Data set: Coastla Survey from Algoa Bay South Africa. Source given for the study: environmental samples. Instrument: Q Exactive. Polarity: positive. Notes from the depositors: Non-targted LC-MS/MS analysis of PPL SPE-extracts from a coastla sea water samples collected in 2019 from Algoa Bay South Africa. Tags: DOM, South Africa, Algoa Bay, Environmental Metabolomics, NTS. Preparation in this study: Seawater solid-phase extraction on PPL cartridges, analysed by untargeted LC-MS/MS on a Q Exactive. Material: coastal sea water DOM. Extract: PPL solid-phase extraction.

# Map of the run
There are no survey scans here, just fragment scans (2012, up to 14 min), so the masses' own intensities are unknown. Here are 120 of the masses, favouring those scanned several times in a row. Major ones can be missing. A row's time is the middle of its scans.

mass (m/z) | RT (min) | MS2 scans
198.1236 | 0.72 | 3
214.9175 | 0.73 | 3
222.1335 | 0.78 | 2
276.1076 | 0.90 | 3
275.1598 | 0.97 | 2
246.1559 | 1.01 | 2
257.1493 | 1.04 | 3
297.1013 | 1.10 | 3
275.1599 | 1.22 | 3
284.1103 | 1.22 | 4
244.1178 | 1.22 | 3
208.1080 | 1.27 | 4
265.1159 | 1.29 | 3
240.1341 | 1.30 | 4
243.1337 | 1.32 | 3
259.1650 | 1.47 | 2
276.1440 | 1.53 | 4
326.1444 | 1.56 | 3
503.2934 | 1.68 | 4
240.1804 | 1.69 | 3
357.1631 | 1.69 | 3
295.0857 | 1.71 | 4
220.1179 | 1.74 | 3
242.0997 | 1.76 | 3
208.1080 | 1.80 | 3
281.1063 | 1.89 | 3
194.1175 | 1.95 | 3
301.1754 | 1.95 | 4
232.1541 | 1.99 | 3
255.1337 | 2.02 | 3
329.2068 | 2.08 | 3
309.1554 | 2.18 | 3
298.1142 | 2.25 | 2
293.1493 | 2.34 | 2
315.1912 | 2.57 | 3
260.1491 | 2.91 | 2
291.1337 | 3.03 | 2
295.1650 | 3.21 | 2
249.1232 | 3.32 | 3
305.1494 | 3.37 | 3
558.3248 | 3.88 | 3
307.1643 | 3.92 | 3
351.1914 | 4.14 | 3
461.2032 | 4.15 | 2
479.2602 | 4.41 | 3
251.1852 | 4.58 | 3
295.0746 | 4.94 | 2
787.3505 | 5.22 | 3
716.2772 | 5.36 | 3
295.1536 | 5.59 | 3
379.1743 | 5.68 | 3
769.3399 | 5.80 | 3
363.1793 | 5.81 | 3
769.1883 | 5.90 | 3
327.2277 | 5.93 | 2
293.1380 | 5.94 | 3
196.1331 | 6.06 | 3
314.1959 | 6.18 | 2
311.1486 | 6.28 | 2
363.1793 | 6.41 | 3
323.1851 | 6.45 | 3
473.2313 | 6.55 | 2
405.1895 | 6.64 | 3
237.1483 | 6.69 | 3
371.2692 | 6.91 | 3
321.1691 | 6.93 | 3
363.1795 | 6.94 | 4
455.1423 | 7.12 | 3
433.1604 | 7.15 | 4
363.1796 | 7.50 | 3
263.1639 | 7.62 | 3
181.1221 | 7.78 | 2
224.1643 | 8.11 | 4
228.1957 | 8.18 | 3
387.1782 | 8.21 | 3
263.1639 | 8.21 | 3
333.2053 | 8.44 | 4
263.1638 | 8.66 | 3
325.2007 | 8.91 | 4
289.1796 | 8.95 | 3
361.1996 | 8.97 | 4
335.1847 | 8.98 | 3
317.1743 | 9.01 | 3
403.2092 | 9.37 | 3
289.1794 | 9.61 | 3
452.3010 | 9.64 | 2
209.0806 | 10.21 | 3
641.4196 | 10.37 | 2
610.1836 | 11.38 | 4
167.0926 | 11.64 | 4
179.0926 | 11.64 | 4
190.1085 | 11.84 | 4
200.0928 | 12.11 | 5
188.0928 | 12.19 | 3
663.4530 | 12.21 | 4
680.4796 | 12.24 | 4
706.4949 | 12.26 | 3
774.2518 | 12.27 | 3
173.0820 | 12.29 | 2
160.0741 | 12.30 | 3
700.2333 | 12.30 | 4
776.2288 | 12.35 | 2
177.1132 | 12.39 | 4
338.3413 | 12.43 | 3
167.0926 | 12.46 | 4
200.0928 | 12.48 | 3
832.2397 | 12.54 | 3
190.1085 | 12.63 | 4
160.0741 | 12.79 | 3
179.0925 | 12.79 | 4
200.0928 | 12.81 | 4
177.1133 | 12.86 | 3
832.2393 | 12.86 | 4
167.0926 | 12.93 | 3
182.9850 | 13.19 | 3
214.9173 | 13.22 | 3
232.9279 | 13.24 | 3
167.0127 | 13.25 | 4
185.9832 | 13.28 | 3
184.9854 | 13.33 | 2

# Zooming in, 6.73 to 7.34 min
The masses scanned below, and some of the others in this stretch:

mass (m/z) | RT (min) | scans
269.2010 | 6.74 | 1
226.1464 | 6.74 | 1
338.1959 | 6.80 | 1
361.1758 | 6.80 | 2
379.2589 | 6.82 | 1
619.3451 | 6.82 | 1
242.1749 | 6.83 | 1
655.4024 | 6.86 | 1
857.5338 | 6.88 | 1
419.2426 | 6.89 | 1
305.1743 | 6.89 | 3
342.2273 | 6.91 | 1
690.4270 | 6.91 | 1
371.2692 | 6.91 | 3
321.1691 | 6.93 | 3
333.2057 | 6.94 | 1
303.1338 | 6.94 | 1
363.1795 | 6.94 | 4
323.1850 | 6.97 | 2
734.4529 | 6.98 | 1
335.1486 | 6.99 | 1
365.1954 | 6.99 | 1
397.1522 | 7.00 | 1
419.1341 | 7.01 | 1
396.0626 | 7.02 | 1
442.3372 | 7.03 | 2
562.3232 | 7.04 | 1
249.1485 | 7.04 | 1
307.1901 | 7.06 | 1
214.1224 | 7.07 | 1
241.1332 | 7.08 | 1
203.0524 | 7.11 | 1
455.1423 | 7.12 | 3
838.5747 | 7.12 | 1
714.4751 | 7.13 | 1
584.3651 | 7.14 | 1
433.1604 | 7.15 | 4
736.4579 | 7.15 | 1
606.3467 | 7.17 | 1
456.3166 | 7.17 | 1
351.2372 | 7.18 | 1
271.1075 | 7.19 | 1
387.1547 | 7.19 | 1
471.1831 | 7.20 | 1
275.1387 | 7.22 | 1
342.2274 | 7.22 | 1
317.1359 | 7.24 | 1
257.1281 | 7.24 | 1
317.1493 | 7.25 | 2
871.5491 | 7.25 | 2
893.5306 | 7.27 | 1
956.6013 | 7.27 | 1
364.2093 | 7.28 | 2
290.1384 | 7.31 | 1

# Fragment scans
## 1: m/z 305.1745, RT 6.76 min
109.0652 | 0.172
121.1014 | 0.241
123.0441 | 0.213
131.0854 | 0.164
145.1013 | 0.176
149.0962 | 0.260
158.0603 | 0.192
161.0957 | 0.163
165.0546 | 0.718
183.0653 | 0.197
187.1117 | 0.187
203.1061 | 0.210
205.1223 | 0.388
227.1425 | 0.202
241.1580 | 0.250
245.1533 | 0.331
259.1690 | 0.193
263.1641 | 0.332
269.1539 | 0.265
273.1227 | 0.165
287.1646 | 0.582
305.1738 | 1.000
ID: The ion is C18H25O4+.
Fragment ions: 109.0652 C7H9O+ | 121.1014 C9H13+ | 123.0441 C7H7O2+ | 131.0854 C10H11+ | 145.1013 C11H13+ | 149.0962 C10H13O+ | 161.0957 C11H13O+ | 165.0546 C9H9O3+ | 183.0653 C9H11O4+ | 187.1117 C13H15O+ | 205.1223 C13H17O2+ | 245.1533 C16H21O2+ | 259.1690 C17H23O2+ | 263.1641 C16H23O3+ | 269.1539 C18H21O2+ | 287.1646 C18H23O3+ | 305.1738 C18H25O4+ precursor

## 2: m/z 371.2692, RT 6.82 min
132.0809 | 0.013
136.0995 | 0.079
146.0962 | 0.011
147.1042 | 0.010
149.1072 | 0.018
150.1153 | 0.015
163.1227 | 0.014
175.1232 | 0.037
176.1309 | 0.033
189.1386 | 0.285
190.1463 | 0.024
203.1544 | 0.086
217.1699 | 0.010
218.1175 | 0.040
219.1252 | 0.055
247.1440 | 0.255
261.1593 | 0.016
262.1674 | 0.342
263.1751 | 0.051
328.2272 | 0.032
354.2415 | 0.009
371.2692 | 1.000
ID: Ion C23H35N2O2+; neutral C23H34N2O2, RDBE 8; structure open.
Fragment ions: 136.0995 C8H12N2+• | 149.1072 C9H13N2+ | 163.1227 C10H15N2+ | 175.1232 C11H15N2+ | 189.1386 C12H17N2+ | 203.1544 C13H19N2+ | 218.1175 C13H16NO2+ | 219.1252 C13H17NO2+• | 247.1440 C14H19N2O2+ | 262.1674 C15H22N2O2+• | 263.1751 C15H23N2O2+ | 328.2272 C21H30NO2+ | 371.2692 C23H35N2O2+ precursor

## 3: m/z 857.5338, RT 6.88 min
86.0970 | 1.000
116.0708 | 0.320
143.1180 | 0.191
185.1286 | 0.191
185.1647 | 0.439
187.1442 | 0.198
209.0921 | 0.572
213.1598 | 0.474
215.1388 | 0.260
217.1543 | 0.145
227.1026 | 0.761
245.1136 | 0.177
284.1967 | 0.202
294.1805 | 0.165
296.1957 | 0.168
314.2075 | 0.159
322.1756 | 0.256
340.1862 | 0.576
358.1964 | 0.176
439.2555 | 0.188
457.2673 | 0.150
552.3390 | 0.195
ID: By mass alone: 143.1180 C7H15N2O+, 116.0708 C5H10NO2+, 86.0970 C5H12N+. Often a marker: 86.0970 (leucine or isoleucine immonium); isomers are possible. No confident formula. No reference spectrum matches.

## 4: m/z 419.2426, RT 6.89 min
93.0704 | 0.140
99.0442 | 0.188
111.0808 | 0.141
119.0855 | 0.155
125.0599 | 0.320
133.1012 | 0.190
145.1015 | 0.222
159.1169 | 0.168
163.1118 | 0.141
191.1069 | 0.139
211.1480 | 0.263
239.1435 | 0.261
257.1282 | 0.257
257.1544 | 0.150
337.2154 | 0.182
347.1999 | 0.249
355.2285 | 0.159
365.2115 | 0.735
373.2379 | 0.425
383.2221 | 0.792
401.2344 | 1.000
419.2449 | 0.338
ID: The ion is C24H35O6+.
Fragment ions: 93.0704 C7H9+ | 99.0442 C5H7O2+ | 111.0808 C7H11O+ | 119.0855 C9H11+ | 125.0599 C7H9O2+ | 133.1012 C10H13+ | 145.1015 C11H13+ | 159.1169 C12H15+ | 163.1118 C11H15O+ | 191.1069 C12H15O2+ | 211.1480 C16H19+ | 239.1435 C17H19O+ | 257.1544 C17H21O2+ | 355.2285 C23H31O3+ | 365.2115 C24H29O3+ | 373.2379 C23H33O4+ | 383.2221 C24H31O4+ | 401.2344 C24H33O5+ | 419.2449 C24H35O6+ precursor

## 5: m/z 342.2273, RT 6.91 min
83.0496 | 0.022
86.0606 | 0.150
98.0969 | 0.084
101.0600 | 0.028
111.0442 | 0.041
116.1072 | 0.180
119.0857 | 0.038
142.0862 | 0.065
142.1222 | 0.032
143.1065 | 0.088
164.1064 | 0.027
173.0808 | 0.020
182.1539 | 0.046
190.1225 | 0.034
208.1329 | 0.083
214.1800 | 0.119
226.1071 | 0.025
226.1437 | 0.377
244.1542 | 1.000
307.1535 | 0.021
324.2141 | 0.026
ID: The ion is C18H32NO5+.
Fragment ions: 86.0606 C4H8NO+ | 98.0969 C6H12N+ | 111.0442 C6H7O2+ | 116.1072 C6H14NO+ | 142.0862 C7H12NO2+ | 143.1065 C8H15O2+ | 182.1539 C11H20NO+ | 208.1329 C12H18NO2+ | 214.1800 C12H24NO2+ | 226.1437 C12H20NO3+ | 244.1542 C12H22NO4+

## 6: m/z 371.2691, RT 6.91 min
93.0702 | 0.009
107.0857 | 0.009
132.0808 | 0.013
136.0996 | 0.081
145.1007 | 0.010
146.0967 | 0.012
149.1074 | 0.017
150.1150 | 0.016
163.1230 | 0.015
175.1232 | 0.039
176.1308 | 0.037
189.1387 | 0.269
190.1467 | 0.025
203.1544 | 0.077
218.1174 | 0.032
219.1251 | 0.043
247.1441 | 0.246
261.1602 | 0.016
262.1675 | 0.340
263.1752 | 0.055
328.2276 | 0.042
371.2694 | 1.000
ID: Tentative formulas, best first: C23H35N2O2+ 0.77. If right, neutral C23H34N2O2, [M+H]+. Assuming C23H35N2O2+: fragments: 328.2276 C21H30NO2+, 263.1752 C15H23N2O2+, 261.1602 C15H21N2O2+, 247.1441 C14H19N2O2+, 218.1174 C13H16NO2+, 203.1544 C13H19N2+, 189.1387 C12H17N2+, 175.1232 C11H15N2+, 163.1230 C10H15N2+, 149.1074 C9H13N2+. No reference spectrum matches.

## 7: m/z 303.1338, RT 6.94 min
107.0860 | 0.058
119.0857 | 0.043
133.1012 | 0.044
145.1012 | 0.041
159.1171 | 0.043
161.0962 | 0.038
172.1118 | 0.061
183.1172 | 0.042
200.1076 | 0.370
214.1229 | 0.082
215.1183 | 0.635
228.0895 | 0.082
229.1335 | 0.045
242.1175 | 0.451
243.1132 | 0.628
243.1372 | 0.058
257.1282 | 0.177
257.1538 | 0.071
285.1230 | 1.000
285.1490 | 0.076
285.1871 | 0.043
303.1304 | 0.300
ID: C16H19N2O4+; most likely C16H18N2O4 as [M+H]+. No structure assigned.
Fragment ions: 107.0860 C8H11+ | 119.0857 C9H11+ | 133.1012 C10H13+ | 145.1012 C11H13+ | 159.1171 C12H15+ | 172.1118 C12H14N+ | 183.1172 C14H15+ | 200.1076 C13H14NO+ | 214.1229 C14H16NO+ | 215.1183 C13H15N2O+ | 229.1335 C14H17N2O+ | 242.1175 C15H16NO2+ | 243.1132 C14H15N2O2+ | 257.1282 C15H17N2O2+

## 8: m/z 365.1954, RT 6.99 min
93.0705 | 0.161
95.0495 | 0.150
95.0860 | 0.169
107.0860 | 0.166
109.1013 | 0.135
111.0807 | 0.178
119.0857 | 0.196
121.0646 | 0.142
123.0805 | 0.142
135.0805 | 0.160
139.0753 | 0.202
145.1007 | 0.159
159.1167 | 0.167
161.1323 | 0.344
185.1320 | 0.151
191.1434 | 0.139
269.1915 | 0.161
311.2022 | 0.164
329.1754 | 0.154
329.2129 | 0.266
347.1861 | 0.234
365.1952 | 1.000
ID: The ion is C20H29O6+.
Fragment ions: 93.0705 C7H9+ | 95.0495 C6H7O+ | 95.0860 C7H11+ | 107.0860 C8H11+ | 109.1013 C8H13+ | 111.0807 C7H11O+ | 119.0857 C9H11+ | 121.0646 C8H9O+ | 123.0805 C8H11O+ | 135.0805 C9H11O+ | 139.0753 C8H11O2+ | 145.1007 C11H13+ | 159.1167 C12H15+ | 161.1323 C12H17+ | 185.1320 C14H17+ | 191.1434 C13H19O+ | 269.1915 C19H25O+ | 329.1754 C20H25O4+ | 347.1861 C20H27O5+ | 365.1952 C20H29O6+ precursor

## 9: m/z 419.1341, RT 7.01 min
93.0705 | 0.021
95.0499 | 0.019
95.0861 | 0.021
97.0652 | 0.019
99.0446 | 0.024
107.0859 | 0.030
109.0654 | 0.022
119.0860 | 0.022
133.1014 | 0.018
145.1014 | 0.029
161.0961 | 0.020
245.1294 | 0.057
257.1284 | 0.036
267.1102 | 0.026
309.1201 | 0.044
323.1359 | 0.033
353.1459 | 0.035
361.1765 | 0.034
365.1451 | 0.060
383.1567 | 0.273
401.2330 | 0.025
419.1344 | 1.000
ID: By mass alone: 145.1014 C11H13+, 133.1014 C10H13+, 119.0860 C9H11+, 109.0654 C7H9O+, 107.0859 C8H11+, 99.0446 C5H7O2+, 97.0652 C6H9O+, 95.0861 C7H11+, 95.0499 C6H7O+, 93.0705 C7H9+. No confident formula. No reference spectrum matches.

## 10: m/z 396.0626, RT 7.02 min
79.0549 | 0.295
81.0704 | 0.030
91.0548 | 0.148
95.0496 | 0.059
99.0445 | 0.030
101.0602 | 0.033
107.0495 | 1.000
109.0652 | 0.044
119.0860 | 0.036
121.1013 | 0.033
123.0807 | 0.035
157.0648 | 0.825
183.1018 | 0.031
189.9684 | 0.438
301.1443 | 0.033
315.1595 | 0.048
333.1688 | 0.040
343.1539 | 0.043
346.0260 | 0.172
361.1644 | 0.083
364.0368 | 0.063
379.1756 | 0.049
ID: By mass alone: 107.0495 C7H7O+, 95.0496 C6H7O+, 91.0548 C7H7+, 79.0549 C6H7+. No confident formula. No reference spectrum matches.

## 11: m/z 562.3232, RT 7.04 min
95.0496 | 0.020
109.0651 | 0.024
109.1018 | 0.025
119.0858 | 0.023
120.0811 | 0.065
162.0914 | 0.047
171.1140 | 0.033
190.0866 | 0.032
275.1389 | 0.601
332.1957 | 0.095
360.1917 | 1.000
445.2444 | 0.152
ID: C28H44N5O7+; most likely C28H43N5O7 as [M+H]+. No structure assigned.
Fragment ions: 120.0811 C8H10N+ | 162.0914 C10H12NO+ | 275.1389 C15H19N2O3+ | 360.1917 C19H26N3O4+ | 445.2444 C23H33N4O5+

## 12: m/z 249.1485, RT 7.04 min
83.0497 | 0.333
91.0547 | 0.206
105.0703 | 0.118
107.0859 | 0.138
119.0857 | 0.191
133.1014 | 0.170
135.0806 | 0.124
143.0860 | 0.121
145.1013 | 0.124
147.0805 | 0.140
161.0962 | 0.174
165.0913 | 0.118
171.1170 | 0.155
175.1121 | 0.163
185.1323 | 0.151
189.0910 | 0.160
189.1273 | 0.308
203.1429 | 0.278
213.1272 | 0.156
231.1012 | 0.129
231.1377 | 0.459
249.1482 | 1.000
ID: C15H21O3+; most likely C15H20O3 as [M+H]+. No structure assigned. Class: Prenol lipids.
Fragment ions: 83.0497 C5H7O+ | 91.0547 C7H7+ | 105.0703 C8H9+ | 107.0859 C8H11+ | 119.0857 C9H11+ | 133.1014 C10H13+ | 135.0806 C9H11O+ | 143.0860 C11H11+ | 145.1013 C11H13+ | 147.0805 C10H11O+ | 161.0962 C11H13O+ | 165.0913 C10H13O2+ | 171.1170 C13H15+ | 175.1121 C12H15O+ | 185.1323 C14H17+ | 189.0910 C12H13O2+ | 189.1273 C13H17O+ | 203.1429 C14H19O+ | 213.1272 C15H17O+ | 231.1377 C15H19O2+ | 249.1482 C15H21O3+ precursor

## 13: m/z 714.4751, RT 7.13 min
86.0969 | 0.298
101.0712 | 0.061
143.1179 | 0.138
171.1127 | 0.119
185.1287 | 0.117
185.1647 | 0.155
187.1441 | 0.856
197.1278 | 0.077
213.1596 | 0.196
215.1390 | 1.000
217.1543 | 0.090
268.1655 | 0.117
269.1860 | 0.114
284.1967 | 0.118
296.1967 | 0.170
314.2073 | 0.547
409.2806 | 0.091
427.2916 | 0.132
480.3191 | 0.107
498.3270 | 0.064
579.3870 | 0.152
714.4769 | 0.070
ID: C34H64N7O9+; most likely C34H63N7O9 as [M+H]+. No structure assigned. Class: Carboxylic acids and derivatives.
Fragment ions: 86.0969 C5H12N+ | 101.0712 C4H9N2O+ | 143.1179 C7H15N2O+ | 171.1127 C8H15N2O2+ | 185.1287 C9H17N2O2+ | 185.1647 C10H21N2O+ | 187.1441 C9H19N2O2+ | 213.1596 C11H21N2O2+ | 215.1390 C10H19N2O3+ | 217.1543 C10H21N2O3+ | 268.1655 C13H22N3O3+ | 269.1860 C14H25N2O3+ | 284.1967 C14H26N3O3+ | 296.1967 C15H26N3O3+ | 314.2073 C15H28N3O4+ | 579.3870 C29H51N6O6+ | 714.4769 C34H64N7O9+ precursor

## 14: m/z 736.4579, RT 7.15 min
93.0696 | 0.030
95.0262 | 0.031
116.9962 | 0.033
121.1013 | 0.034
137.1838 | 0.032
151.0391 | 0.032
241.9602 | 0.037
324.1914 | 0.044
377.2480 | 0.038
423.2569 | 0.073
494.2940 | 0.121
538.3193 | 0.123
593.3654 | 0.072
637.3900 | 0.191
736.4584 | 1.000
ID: Elutes with scan 13, and together they fit one molecule, C34H63N7O9, as [M+H]+ there and [M+Na]+ here. So this ion is probably C34H63N7NaO9+.
Fragment ions: 93.0696 C7H9+ | 121.1013 C9H13+ | 151.0391 C8H7O3+ | 423.2569 C16H35N6O7+ | 494.2940 C19H40N7O8+ | 637.3900 C29H54N6NaO8+ | 736.4584 C34H63N7NaO9+ precursor

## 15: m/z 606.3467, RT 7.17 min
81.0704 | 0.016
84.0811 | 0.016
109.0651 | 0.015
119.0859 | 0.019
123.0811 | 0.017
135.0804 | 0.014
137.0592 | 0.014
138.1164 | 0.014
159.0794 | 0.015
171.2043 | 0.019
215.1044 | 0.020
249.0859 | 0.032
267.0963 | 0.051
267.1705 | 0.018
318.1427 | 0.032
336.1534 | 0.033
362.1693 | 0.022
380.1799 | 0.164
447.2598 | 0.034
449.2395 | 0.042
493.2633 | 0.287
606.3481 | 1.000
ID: C28H49N5NaO8+; most likely C28H49N5O8 as [M+Na]+. No structure assigned. Class: Carboxylic acids and derivatives.
Fragment ions: 81.0704 C6H9+ | 84.0811 C5H10N+ | 109.0651 C7H9O+ | 119.0859 C9H11+ | 123.0811 C8H11O+ | 135.0804 C9H11O+ | 137.0592 C8H9O2+ | 215.1044 C12H16NaO2+ | 249.0859 C10H14N2NaO4+ | 267.0963 C10H16N2NaO5+ | 267.1705 C14H23N2O3+ | 318.1427 C14H21N3NaO4+ | 336.1534 C14H23N3NaO5+ | 362.1693 C16H25N3NaO5+ | 380.1799 C16H27N3NaO6+ | 493.2633 C22H38N4NaO7+ | 606.3481 C28H49N5NaO8+ precursor

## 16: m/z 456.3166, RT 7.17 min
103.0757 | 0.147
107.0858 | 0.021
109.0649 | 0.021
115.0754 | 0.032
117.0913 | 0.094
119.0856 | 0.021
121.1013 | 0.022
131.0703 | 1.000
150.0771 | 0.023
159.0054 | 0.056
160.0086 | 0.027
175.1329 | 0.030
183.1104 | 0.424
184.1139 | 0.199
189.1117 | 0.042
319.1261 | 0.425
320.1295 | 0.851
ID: By mass alone: 131.0703 C6H11O3+, 117.0913 C6H13O2+, 103.0757 C5H11O2+. No confident formula. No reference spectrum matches.

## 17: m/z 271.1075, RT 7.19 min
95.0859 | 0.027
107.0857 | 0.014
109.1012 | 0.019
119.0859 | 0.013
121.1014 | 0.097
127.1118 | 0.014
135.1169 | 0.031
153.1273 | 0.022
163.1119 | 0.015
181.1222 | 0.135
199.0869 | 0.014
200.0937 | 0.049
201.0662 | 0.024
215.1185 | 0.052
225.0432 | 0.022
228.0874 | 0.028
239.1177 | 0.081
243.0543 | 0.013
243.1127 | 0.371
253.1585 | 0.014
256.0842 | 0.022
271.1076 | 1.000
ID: Best ion formula, uncertain: C15H15N2O3+.
Fragment ions: 95.0859 C7H11+ | 201.0662 C11H9N2O2+ | 215.1185 C13H15N2O+ | 243.1127 C14H15N2O2+ | 271.1076 C15H15N2O3+ precursor
Chance of each structure for C15H16N2O4 [M+H-H2O]+: C=C1C2=C(C(=O)C(C)=C(OC)C2=O)N2CC3C(N3C)C12O (0.14) | none of these (0.86)

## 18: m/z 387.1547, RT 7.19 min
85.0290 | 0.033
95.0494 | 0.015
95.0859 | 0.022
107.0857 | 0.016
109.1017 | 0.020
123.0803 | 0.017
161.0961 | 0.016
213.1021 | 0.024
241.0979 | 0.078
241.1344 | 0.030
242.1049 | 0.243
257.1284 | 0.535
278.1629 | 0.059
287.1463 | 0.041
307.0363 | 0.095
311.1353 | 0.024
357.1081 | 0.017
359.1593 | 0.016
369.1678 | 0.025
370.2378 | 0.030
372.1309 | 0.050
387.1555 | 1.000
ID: Mass differences fit C6H10O4 to 241.0979. Tentative formulas, best first: C20H23N2O6+ 0.62. If right, neutral C20H22N2O6, [M+H]+. Assuming C20H23N2O6+: peaks explained: 257.1284 C15H17N2O2+, 241.1344 C15H17N2O+, 241.0979 C14H13N2O2+, 213.1021 C13H13N2O+, 95.0859 C7H11+, 85.0290 C4H5O2+. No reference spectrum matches.

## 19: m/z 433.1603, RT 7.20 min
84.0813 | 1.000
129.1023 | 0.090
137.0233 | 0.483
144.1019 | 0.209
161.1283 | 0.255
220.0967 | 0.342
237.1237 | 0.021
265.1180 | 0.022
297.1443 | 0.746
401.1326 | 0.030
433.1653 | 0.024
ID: Likely methyl (2S)-2,6-bis[(2,3-dihydroxybenzoyl)amino]hexanoate, COC(=O)C(CCCCNC(=O)c1cccc(O)c1O)NC(=O)c1cccc(O)c1O (C21H24N2O8, [M+H]+). Class: Benzene and substituted derivatives.
Fragment ions: 84.0813 C5H10N+ | 129.1023 C6H13N2O+ | 137.0233 C7H5O3+ | 144.1019 C7H14NO2+ | 161.1283 C7H17N2O2+ | 220.0967 C12H14NO3+ | 297.1443 C14H21N2O5+ | 433.1653 C21H25N2O8+ precursor
Chance of each structure for C21H24N2O8 [M+H]+: methyl (2S)-2,6-bis[(2,3-dihydroxybenzoyl)amino]hexanoate, COC(=O)C(CCCCNC(=O)c1cccc(O)c1O)NC(=O)c1cccc(O)c1O (0.74) | methyl 2,6-bis[(3,4-dihydroxybenzoyl)amino]hexanoate, COC(=O)C(CCCCNC(=O)c1ccc(O)c(O)c1)NC(=O)c1ccc(O)c(O)c1 (0.04) | none of these (0.22)

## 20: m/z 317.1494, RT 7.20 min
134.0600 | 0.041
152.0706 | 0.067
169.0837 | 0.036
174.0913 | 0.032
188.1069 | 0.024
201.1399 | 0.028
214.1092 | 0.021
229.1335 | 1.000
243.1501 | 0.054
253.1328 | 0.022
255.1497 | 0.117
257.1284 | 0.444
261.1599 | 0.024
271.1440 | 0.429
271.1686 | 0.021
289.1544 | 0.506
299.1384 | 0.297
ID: C17H21N2O4+; most likely C17H20N2O4 as [M+H]+. No structure assigned. Class: Tetrapyrroles and derivatives.
Fragment ions: 134.0600 C8H8NO+ | 152.0706 C8H10NO2+ | 229.1335 C14H17N2O+ | 243.1501 C15H19N2O+ | 255.1497 C16H19N2O+ | 257.1284 C15H17N2O2+ | 271.1440 C16H19N2O2+ | 289.1544 C16H21N2O3+
Chance of each structure for C17H20N2O4 [M+H]+: CCC1=C(C)C(=O)NC1=Cc1[nH]c(C=O)c(CCC(=O)O)c1C (in silico) (0.11) | CCC1=C(C)C(=Cc2[nH]c(C=O)c(CCC(=O)O)c2C)NC1=O (in silico) (0.05) | none of these (0.84)

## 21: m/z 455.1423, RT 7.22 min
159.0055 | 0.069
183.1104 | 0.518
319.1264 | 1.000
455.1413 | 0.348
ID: Comes out with scan 19, and together they fit one molecule, C21H24N2O8, as [M+H]+ there and [M+Na]+ here. So this ion is probably C21H24N2NaO8+.
Fragment ions: 159.0055 C7H4NaO3+ | 183.1104 C7H16N2NaO2+ | 319.1264 C14H20N2NaO5+ | 455.1413 C21H24N2NaO8+ precursor
Chance of each structure for C21H24N2O8 [M+Na]+: methyl (2S)-2,6-bis[(2,3-dihydroxybenzoyl)amino]hexanoate, COC(=O)C(CCCCNC(=O)c1cccc(O)c1O)NC(=O)c1cccc(O)c1O (0.15) | none of these (0.85)

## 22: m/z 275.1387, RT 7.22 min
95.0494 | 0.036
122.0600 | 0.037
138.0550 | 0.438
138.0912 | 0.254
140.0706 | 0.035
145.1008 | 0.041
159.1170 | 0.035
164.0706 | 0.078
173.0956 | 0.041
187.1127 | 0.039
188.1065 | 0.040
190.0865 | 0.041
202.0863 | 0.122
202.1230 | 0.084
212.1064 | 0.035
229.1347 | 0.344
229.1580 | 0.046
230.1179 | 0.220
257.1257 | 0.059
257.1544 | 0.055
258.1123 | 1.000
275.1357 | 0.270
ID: C15H19N2O3+; most likely C15H18N2O3 as [M+H]+. No structure assigned.
Fragment ions: 138.0550 C7H8NO2+ | 138.0912 C8H12NO+ | 145.1008 C11H13+ | 164.0706 C9H10NO2+ | 173.0956 C12H13O+ | 190.0865 C11H12NO2+ | 202.0863 C12H12NO2+ | 202.1230 C13H16NO+ | 229.1347 C14H17N2O+ | 230.1179 C14H16NO2+ | 258.1123 C15H16NO3+

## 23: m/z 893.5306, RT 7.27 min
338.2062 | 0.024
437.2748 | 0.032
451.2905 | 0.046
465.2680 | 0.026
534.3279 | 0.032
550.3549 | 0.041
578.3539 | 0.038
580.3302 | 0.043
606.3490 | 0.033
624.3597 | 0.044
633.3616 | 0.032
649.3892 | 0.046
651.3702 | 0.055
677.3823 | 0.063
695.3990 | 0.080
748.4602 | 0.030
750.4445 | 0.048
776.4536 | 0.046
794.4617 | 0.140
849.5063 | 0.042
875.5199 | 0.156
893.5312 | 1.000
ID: No confident formula. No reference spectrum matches.

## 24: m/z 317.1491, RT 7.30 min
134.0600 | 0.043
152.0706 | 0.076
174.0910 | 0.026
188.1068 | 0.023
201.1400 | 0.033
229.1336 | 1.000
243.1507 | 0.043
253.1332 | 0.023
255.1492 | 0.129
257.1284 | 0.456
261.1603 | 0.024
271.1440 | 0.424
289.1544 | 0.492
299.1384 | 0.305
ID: C17H21N2O4+; most likely C17H20N2O4 as [M+H]+. No structure assigned. Class: Tetrapyrroles and derivatives.
Fragment ions: 134.0600 C8H8NO+ | 152.0706 C8H10NO2+ | 229.1336 C14H17N2O+ | 243.1507 C15H19N2O+ | 255.1492 C16H19N2O+ | 257.1284 C15H17N2O2+ | 271.1440 C16H19N2O2+ | 289.1544 C16H21N2O3+
Chance of each structure for C17H20N2O4 [M+H]+: CCC1=C(C)C(=O)NC1=Cc1[nH]c(C=O)c(CCC(=O)O)c1C (in silico) (0.11) | CCC1=C(C)C(=Cc2[nH]c(C=O)c(CCC(=O)O)c2C)NC1=O (in silico) (0.05) | none of these (0.84)

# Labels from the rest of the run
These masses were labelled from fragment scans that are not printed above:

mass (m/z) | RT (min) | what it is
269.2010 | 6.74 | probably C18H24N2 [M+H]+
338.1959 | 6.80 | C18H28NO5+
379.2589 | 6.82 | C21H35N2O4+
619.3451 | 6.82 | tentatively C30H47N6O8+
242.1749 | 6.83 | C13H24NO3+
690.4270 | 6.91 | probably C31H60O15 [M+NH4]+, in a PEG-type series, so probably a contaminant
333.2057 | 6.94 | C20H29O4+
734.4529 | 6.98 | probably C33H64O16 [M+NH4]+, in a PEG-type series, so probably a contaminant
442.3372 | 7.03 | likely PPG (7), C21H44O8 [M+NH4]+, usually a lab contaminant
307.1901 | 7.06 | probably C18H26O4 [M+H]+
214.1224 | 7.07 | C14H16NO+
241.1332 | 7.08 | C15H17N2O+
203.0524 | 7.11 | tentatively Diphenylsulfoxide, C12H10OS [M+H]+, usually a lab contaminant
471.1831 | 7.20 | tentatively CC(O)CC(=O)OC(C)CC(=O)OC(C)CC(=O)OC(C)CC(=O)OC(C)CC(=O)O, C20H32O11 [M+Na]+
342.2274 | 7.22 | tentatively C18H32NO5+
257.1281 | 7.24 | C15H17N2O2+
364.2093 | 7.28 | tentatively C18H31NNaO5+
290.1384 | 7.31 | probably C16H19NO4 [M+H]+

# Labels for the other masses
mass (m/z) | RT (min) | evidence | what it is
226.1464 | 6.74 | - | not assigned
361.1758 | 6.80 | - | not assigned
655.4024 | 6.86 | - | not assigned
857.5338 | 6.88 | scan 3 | not assigned
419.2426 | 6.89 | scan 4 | C24H35O6+
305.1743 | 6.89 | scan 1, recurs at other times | C18H25O4+ (perhaps background, or a peak's tail)
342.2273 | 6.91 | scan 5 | C18H32NO5+
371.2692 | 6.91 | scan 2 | C23H35N2O2+
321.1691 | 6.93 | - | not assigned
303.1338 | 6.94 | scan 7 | probably C16H18N2O4 [M+H]+
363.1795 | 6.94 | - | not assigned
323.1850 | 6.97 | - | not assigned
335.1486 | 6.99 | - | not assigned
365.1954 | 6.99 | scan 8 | C20H29O6+
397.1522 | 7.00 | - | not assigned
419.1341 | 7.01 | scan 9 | not assigned
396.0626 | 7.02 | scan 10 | not assigned
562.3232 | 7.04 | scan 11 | probably C28H43N5O7 [M+H]+
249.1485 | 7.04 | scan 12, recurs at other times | probably C15H20O3 [M+H]+ (perhaps background, or a peak's tail)
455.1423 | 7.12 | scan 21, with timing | probably [M+Na]+ of the molecule that gives 433.1604 (C21H24N2O8)
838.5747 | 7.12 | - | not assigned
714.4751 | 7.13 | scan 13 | probably C34H63N7O9 [M+H]+
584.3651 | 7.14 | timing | probably [M+H]+ of the molecule that gives 606.3467 (C28H49N5O8)
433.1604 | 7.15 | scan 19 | likely methyl (2S)-2,6-bis[(2,3-dihydroxybenzoyl)amino]hexanoate, C21H24N2O8 [M+H]+
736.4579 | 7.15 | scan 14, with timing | probably [M+Na]+ of the molecule that gives 714.4751 (C34H63N7O9)
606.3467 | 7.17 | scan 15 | probably C28H49N5O8 [M+Na]+
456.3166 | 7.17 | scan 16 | not assigned
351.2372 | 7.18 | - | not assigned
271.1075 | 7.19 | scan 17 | tentatively C15H15N2O3+
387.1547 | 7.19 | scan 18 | not assigned
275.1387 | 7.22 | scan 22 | probably C15H18N2O3 [M+H]+
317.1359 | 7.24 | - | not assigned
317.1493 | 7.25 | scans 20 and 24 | probably C17H20N2O4 [M+H]+
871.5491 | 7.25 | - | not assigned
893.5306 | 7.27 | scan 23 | not assigned
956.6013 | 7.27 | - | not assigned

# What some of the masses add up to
- At 7.13 min, 2 masses probably come from one molecule, C34H63N7O9: 714.4751 [M+H]+ and 736.4579 [M+Na]+.
- At 7.15 min, 2 masses probably come from one molecule, likely methyl (2S)-2,6-bis[(2,3-dihydroxybenzoyl)amino]hexanoate (C21H24N2O8): 433.1604 [M+H]+ and 455.1423 [M+Na]+.
- At 7.17 min, 2 masses probably come from one molecule, C28H49N5O8: 606.3467 [M+Na]+ and 584.3651 [M+H]+.